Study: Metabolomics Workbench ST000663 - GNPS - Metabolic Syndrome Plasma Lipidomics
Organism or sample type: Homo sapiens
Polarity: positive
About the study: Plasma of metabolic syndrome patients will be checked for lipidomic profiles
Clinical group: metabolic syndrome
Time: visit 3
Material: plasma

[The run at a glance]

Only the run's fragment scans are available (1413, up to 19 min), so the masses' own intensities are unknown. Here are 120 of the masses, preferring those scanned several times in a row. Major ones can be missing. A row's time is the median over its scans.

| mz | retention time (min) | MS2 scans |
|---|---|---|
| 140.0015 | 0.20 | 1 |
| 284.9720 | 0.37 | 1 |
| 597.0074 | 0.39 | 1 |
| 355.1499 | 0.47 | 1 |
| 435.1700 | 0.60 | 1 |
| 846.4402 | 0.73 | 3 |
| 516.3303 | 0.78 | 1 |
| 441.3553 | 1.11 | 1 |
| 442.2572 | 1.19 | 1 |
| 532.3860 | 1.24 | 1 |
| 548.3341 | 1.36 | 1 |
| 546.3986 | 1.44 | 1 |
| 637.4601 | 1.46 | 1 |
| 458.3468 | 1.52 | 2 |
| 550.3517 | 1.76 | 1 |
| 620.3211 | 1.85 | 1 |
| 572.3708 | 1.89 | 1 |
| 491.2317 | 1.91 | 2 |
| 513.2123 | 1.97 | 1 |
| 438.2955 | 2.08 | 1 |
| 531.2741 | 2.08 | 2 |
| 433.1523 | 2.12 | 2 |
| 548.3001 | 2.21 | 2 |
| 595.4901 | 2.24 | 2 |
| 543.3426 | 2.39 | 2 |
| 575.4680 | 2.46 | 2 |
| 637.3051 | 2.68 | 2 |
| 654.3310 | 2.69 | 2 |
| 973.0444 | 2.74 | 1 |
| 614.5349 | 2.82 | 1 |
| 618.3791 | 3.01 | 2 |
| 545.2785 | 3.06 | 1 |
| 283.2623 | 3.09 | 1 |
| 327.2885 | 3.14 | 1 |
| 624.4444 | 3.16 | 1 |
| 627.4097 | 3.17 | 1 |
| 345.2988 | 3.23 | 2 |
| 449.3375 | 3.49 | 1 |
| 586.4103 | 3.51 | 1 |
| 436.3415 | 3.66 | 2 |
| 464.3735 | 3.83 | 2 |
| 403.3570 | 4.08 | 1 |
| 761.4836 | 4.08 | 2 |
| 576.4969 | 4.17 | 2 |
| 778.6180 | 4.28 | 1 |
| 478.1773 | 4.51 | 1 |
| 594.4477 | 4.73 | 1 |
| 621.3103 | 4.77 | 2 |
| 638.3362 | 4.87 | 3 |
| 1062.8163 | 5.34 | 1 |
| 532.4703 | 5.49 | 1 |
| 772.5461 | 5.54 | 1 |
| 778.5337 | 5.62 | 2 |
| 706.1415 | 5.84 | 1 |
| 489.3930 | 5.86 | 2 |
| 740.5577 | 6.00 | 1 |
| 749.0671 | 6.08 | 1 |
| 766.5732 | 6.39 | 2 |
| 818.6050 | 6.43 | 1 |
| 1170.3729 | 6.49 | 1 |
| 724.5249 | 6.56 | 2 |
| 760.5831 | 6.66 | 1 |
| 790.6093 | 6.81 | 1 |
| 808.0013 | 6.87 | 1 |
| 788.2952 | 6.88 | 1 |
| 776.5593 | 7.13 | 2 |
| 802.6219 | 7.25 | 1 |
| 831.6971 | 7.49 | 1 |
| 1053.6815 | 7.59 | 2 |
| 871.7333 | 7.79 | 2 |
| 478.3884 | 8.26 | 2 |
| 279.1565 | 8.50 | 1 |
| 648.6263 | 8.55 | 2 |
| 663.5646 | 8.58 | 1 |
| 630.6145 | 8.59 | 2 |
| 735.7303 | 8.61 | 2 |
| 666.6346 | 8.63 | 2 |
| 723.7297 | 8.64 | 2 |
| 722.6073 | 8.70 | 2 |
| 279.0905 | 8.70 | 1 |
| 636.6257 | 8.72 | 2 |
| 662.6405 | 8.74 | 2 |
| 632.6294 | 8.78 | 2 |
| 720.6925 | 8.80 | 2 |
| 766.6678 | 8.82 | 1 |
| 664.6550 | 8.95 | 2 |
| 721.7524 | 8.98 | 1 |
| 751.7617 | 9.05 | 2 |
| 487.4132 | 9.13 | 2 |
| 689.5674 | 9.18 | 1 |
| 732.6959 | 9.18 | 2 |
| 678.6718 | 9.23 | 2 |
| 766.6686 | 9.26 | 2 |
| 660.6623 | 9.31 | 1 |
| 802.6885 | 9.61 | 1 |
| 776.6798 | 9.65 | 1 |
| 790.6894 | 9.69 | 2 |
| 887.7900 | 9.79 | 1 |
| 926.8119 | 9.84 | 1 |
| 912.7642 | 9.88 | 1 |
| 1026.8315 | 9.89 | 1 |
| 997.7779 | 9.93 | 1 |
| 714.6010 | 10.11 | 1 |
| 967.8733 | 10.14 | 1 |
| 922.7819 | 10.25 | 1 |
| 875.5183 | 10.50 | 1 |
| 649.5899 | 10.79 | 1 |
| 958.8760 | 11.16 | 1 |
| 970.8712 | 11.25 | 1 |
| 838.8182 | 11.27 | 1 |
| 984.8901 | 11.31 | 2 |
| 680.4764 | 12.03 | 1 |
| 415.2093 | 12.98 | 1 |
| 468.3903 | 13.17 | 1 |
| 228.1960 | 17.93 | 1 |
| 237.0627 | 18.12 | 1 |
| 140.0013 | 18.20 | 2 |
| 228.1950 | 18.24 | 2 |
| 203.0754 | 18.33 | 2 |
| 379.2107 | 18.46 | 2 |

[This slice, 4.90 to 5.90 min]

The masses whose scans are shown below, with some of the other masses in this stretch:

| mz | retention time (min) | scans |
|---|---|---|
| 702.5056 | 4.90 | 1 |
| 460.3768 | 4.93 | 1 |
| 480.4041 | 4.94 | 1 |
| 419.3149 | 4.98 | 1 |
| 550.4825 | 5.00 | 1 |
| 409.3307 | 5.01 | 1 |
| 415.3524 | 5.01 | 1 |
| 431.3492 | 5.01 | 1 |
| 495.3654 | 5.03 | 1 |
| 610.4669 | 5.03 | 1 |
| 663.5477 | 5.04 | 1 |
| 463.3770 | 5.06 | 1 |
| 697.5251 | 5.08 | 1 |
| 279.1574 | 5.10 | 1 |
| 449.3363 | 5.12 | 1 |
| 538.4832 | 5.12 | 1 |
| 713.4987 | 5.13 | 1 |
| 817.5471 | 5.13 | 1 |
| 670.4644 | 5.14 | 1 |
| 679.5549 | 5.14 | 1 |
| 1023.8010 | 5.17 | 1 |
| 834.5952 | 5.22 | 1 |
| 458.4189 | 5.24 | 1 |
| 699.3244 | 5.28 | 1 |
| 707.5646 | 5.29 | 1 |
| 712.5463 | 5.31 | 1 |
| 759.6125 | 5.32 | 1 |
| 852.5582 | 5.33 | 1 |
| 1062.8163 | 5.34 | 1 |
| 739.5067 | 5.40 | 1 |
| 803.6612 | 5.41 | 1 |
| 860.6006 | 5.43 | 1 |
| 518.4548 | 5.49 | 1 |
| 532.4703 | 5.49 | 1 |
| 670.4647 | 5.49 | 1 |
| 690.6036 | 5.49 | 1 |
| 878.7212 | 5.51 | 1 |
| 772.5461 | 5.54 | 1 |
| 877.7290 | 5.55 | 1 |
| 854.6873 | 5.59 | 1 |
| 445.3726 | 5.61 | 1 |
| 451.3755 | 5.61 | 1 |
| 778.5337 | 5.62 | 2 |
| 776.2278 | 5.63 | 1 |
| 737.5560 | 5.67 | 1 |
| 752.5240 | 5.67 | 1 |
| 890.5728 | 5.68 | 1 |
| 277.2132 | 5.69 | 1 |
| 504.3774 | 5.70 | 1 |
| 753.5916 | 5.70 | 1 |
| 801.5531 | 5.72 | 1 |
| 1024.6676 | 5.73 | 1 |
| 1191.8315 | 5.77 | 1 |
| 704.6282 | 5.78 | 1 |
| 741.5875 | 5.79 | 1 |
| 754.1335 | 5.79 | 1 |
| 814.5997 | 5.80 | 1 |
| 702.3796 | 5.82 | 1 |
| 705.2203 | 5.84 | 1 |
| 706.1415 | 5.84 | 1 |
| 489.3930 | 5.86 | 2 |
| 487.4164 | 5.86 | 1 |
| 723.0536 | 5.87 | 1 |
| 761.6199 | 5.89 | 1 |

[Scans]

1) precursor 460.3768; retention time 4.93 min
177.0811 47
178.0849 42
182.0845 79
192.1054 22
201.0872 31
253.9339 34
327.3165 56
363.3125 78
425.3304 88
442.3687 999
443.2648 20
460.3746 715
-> Formula candidates: C29H50NO3+, score 0.91. If right, neutral C29H49NO3, [M+H]+. Precursor loses H2O to 442.3687.

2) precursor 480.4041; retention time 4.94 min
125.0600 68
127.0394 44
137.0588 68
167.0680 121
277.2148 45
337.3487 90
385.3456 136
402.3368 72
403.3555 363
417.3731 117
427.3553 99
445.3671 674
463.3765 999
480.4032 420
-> Composition C29H54NO4+; not identified further.
Assigned peaks:
125.0600: C7H9O2+
127.0394: C6H7O3+
137.0588: C8H9O2+
277.2148: C18H29O2+
337.3487: C23H45O+
385.3456: C27H45O+
402.3368: C26H44NO2+
403.3555: C27H47O2+ (C2H7NO2 lost)
417.3731: C28H49O2+ (CH5NO2 lost)
427.3553: C29H47O2+ (2 H2O + NH3 lost)
445.3671: C29H49O3+ (H2O + NH3 lost)
463.3765: C29H51O4+ (NH3 lost)
480.4032: C29H54NO4+ (precursor)

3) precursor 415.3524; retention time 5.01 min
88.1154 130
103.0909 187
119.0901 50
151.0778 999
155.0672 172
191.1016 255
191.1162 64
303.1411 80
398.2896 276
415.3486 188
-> Tentative composition C28H47O2+. This scan alone may not settle the call.

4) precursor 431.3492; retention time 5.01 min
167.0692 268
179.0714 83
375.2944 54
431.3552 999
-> Tentative composition C28H47O3+. This scan alone may not settle the call.
Assigned peaks:
167.0692: C9H11O3+
179.0714: C10H11O3+
431.3552: C28H47O3+ (precursor)

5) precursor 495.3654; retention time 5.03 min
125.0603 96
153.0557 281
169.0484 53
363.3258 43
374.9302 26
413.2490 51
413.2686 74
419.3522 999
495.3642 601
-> Formula candidates: C29H51O6+, score 0.69. If right, neutral C29H50O6, [M+H]+. Assuming C29H51O6+: assigned product ions: 419.3522 C27H47O3+, 363.3258 C24H43O2+, 169.0484 C8H9O4+, 153.0557 C8H9O3+, 125.0603 C7H9O2+.

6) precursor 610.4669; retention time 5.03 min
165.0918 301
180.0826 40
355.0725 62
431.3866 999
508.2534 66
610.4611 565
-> Formula candidates: C35H64NO7+, score 0.34.

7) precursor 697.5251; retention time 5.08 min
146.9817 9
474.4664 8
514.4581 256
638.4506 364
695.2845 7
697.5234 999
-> Lipid SM 32:1;O2 (C37H75N2O6P, [M+Na]+); chains and positions are not fixed.
Assigned peaks:
514.4581: C32H61NNaO2+
638.4506: C34H66NNaO6P+ (C3H9N lost)
697.5234: C37H75N2NaO6P+ (precursor)

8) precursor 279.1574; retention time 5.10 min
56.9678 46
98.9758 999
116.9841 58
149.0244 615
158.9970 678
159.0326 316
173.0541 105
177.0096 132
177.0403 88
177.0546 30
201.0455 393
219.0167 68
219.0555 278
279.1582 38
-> Likely calcium adduct ion: CaC10H27N2O4+.

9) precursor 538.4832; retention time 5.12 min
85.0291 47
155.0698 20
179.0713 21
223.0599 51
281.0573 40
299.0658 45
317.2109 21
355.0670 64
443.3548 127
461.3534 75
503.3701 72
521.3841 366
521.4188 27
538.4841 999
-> Likely siloxane background ion. This scan alone may not settle the call.

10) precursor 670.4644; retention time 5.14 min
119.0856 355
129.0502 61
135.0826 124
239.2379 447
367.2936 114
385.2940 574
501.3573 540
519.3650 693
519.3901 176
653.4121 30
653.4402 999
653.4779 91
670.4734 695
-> Tentative composition C40H64NO7+.
Assigned peaks:
119.0856: C9H11+
239.2379: C16H31O+
385.2940: C22H41O5+
501.3573: C31H49O5+
519.3650: C31H51O6+
519.3901: C31H53NO5+•
653.4402: C40H61O7+ (NH3 lost)
670.4734: C40H64NO7+ (precursor)

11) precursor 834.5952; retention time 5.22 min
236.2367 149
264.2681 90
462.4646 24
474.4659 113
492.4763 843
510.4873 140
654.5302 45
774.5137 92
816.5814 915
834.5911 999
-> Tentatively the lipid Hex2Cer 32:1;O2 (C44H83NO13, [M+H]+).
Assigned peaks:
236.2367: C16H30N+
264.2681: C18H34N+
474.4659: C32H60NO+
492.4763: C32H62NO2+
510.4873: C32H64NO3+
654.5302: C38H72NO7+
774.5137: C41H74O13+•
816.5814: C44H82NO12+ (H2O lost)
834.5911: C44H84NO13+ (precursor)

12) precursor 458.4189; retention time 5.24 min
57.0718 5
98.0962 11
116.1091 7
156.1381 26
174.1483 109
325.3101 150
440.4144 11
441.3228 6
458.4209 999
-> C27H56NO4+; most likely C27H55NO4 as [M+H]+. No structure assigned. Class: Fatty Acyls.
Assigned peaks:
98.0962: C6H12N+
156.1381: C9H18NO+
174.1483: C9H20NO2+
325.3101: C21H41O2+
458.4209: C27H56NO4+ (precursor)
Candidates for C27H55NO4 [M+H]+, with the chance of each:
CCCCCCCCCCCCCCCCCC(=O)OC(C)CN(CC(C)O)CC(C)O (in silico): 10%
not listed: 90%

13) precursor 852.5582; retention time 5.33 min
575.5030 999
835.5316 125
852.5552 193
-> C43H83NO13P+; most likely C43H79O13P as [M+NH4]+. No structure assigned. Class: Glycerophospholipids.
Assigned peaks:
575.5030: C37H67O4+
835.5316: C43H80O13P+ (NH3 lost)
852.5552: C43H83NO13P+ (precursor)

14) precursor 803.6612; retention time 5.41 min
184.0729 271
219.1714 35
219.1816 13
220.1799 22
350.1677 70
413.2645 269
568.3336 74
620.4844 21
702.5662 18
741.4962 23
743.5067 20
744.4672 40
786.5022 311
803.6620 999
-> Tentative composition C45H92N2O7P+.

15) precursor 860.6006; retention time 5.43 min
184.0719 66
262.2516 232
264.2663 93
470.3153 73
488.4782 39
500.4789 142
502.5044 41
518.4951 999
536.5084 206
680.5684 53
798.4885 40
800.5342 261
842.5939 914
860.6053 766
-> Tentatively the lipid Hex2Cer 34:2;O2 (C46H85NO13, [M+H]+).
Assigned peaks:
262.2516: C18H32N+
518.4951: C34H64NO2+
680.5684: C37H78NO9+
800.5342: C43H76O13+•
842.5939: C46H84NO12+ (H2O lost)
860.6053: C46H86NO13+ (precursor)

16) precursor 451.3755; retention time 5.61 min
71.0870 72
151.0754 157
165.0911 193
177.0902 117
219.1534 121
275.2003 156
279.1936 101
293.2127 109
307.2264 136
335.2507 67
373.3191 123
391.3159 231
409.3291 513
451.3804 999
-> Precursor loses C3H6 to 409.3291.

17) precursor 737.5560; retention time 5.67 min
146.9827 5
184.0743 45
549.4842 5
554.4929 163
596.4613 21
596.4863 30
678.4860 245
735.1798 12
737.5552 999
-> C40H79N2NaO6P+; most likely C40H79N2O6P as [M+Na]+. No structure assigned.
Assigned peaks:
678.4860: C37H70NNaO6P+ (C3H9N lost)
737.5552: C40H79N2NaO6P+ (precursor)

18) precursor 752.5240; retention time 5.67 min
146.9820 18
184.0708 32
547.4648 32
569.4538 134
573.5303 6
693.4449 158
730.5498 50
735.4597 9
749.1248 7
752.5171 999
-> C40H76NNaO8P+; most likely C40H76NO8P as [M+Na]+. No structure assigned.
Assigned peaks:
146.9820: C2H5NaO4P+
693.4449: C37H67NaO8P+ (C3H9N lost)
752.5171: C40H76NNaO8P+ (precursor)

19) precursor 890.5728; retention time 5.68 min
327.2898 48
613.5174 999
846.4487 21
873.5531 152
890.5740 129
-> phosphatidylinositol; PI 37:4; C46H81O13P; [M+NH4]+. Sum composition; the individual chains are not resolved.
Assigned peaks:
327.2898: C20H39O3+
613.5174: C40H69O4+
873.5531: C46H82O13P+ (NH3 lost)
890.5740: C46H85NO13P+ (precursor)

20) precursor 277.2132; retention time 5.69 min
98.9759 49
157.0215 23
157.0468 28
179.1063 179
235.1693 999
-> C18H29O2+; most likely C18H28O2 as [M+H]+. No structure assigned.
Assigned peaks:
179.1063: C11H15O2+ (C7H14 lost)
235.1693: C15H23O2+ (C3H6 lost)

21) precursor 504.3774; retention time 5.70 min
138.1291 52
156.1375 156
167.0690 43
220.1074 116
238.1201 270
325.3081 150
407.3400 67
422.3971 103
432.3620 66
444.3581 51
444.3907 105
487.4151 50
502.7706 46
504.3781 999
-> Formula candidates: C29H50N3O4+, score 0.10. Precursor loses C2H4O2 to 444.3581.

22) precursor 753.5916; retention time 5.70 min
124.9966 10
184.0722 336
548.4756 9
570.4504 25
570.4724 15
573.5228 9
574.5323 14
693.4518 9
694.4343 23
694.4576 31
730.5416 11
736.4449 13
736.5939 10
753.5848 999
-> C43H82N2O6P+; most likely C43H81N2O6P as [M+H]+. No structure assigned.
Assigned peaks:
184.0722: C5H15NO4P+
753.5848: C43H82N2O6P+ (precursor)

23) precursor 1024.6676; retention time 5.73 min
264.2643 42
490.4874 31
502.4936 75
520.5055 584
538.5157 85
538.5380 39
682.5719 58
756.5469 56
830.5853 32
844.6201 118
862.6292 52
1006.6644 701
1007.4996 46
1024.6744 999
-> C52H98NO18+; most likely C52H97NO18 as [M+H]+. No structure assigned. Class: Sphingolipids.
Assigned peaks:
756.5469: C38H78NO13+
830.5853: C41H84NO15+
844.6201: C46H86NO12+
862.6292: C46H88NO13+
1006.6644: C52H96NO17+ (H2O lost)
1024.6744: C52H98NO18+ (precursor)
Candidates for C52H97NO18 [M+H]+, with the chance of each:
CCCCCCCCCCCCCC=CC(O)C(COC1OC(CO)C(OC2OC(CO)C(OC3OC(CO)C(O)C(O)C3O)C(O)C2O)C(O)C1O)NC(=O)CCCCCCCCCCCCCCC: 10%
not listed: 90%

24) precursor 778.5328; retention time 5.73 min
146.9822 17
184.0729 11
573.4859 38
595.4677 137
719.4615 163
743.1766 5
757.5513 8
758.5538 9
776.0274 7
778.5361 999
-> Tentative composition C42H78NNaO8P+.
Assigned peaks:
146.9822: C2H5NaO4P+
719.4615: C39H69NaO8P+ (C3H9N lost)
778.5361: C42H78NNaO8P+ (precursor)

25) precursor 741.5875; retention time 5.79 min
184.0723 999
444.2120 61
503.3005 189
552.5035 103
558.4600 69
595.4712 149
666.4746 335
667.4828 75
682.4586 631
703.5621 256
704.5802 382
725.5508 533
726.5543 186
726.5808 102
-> Tentative composition C40H83N2NaO6P+.

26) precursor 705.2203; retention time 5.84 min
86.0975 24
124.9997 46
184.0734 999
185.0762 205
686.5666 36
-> Formula candidates: C38H38KN2O9+, score 0.10.

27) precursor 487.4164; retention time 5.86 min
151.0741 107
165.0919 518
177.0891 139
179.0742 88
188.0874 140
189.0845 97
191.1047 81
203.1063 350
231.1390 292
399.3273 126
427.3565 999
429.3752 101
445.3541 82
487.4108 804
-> Tentative composition C32H55O3+.
Assigned peaks:
165.0919: C10H13O2+
203.1063: C13H15O2+
231.1390: C15H19O2+
399.3273: C27H43O2+ (C5H12O lost)
427.3565: C29H47O2+ (C3H8O lost)
429.3752: C29H49O2+ (C3H6O lost)
487.4108: C32H55O3+ (precursor)
Candidates for C32H54O3 [M+H]+, with the chance of each:
C=CCOCc1c(O)c(C)c(C)c2c1CCC(C)(CCCC(C)CCCC(C)CCCC(C)C)O2: 21%
Cc1c(C)c2c(c(C)c1OCC1CO1)CCC(C)(CCCC(C)CCCC(C)CCCC(C)C)O2: 19%
Cc1c(C)c2c(c(C)c1O)CC(CC1CO1)C(C)(CCCC(C)CCCC(C)CCCC(C)C)O2: 8%
Cc1c(C)c2c(c(C)c1O)CC(OC1CC1)C(C)(CCCC(C)CCCC(C)CCCC(C)C)O2: 6%
not listed: 46%

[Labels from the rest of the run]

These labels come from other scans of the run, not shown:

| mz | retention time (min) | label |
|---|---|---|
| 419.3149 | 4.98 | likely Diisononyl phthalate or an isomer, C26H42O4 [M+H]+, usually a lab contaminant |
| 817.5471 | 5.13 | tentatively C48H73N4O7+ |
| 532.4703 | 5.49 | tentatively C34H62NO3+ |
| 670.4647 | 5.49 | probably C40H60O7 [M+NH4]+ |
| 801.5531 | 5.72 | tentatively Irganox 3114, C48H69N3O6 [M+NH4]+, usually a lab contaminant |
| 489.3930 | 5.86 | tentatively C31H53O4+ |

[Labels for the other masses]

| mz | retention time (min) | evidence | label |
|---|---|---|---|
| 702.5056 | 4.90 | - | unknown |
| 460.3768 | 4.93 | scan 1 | unknown |
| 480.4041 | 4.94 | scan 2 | C29H54NO4+ |
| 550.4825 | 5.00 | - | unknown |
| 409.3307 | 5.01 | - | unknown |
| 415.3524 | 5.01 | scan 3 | tentatively C28H47O2+ |
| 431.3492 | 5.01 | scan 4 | tentatively C28H47O3+ |
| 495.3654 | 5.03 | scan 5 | unknown |
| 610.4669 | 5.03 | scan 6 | unknown |
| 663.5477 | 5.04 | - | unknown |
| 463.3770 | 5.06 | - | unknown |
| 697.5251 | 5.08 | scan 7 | SM 32:1;O2, C37H75N2O6P [M+Na]+ |
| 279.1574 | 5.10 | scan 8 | probably a calcium adduct ion |
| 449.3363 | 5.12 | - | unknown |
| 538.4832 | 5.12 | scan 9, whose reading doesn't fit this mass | unknown |
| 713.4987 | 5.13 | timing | probably [M+K]+ of the molecule that gives 697.5251 (SM 32:1;O2) |
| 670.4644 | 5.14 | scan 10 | tentatively C40H64NO7+ |
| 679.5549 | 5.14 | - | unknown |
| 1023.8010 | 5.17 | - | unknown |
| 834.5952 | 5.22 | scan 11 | tentatively Hex2Cer 32:1;O2, C44H83NO13 [M+H]+ |
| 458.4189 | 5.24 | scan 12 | probably C27H55NO4 [M+H]+ |
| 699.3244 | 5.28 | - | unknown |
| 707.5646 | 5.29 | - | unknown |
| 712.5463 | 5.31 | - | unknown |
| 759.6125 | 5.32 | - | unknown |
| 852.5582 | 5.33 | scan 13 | probably C43H79O13P [M+NH4]+ |
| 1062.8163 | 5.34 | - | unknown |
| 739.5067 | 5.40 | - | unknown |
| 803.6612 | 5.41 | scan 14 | tentatively C45H92N2O7P+ |
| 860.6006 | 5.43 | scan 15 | tentatively Hex2Cer 34:2;O2, C46H85NO13 [M+H]+ |
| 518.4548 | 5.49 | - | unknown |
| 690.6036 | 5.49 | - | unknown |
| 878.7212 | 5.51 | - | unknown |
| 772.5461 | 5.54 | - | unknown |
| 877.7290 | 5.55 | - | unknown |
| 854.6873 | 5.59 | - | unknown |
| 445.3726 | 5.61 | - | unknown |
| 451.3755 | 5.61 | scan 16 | unknown |
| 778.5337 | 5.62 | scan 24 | tentatively C42H78NNaO8P+ |
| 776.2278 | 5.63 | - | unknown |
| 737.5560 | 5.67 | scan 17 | probably C40H79N2O6P [M+Na]+ |
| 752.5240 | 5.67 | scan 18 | probably C40H76NO8P [M+Na]+ |
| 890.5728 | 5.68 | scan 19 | PI 37:4, C46H81O13P [M+NH4]+ |
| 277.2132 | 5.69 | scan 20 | probably C18H28O2 [M+H]+ |
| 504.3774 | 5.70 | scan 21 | unknown |
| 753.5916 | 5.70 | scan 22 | probably C43H81N2O6P [M+H]+ |
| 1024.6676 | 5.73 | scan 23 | probably C52H97NO18 [M+H]+ |
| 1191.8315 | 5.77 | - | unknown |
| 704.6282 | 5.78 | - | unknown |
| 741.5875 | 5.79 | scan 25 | tentatively C40H83N2NaO6P+ |
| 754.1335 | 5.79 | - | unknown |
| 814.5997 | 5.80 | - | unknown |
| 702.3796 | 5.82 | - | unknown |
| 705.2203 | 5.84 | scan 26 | unknown |
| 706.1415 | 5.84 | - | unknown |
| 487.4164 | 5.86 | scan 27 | tentatively C32H55O3+ |
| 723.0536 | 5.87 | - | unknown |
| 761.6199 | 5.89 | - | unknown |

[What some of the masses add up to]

- At 5.08 min, 2 masses probably come from one molecule, SM 32:1;O2 (C37H75N2O6P): 697.5251 [M+Na]+ and 713.4987 [M+K]+.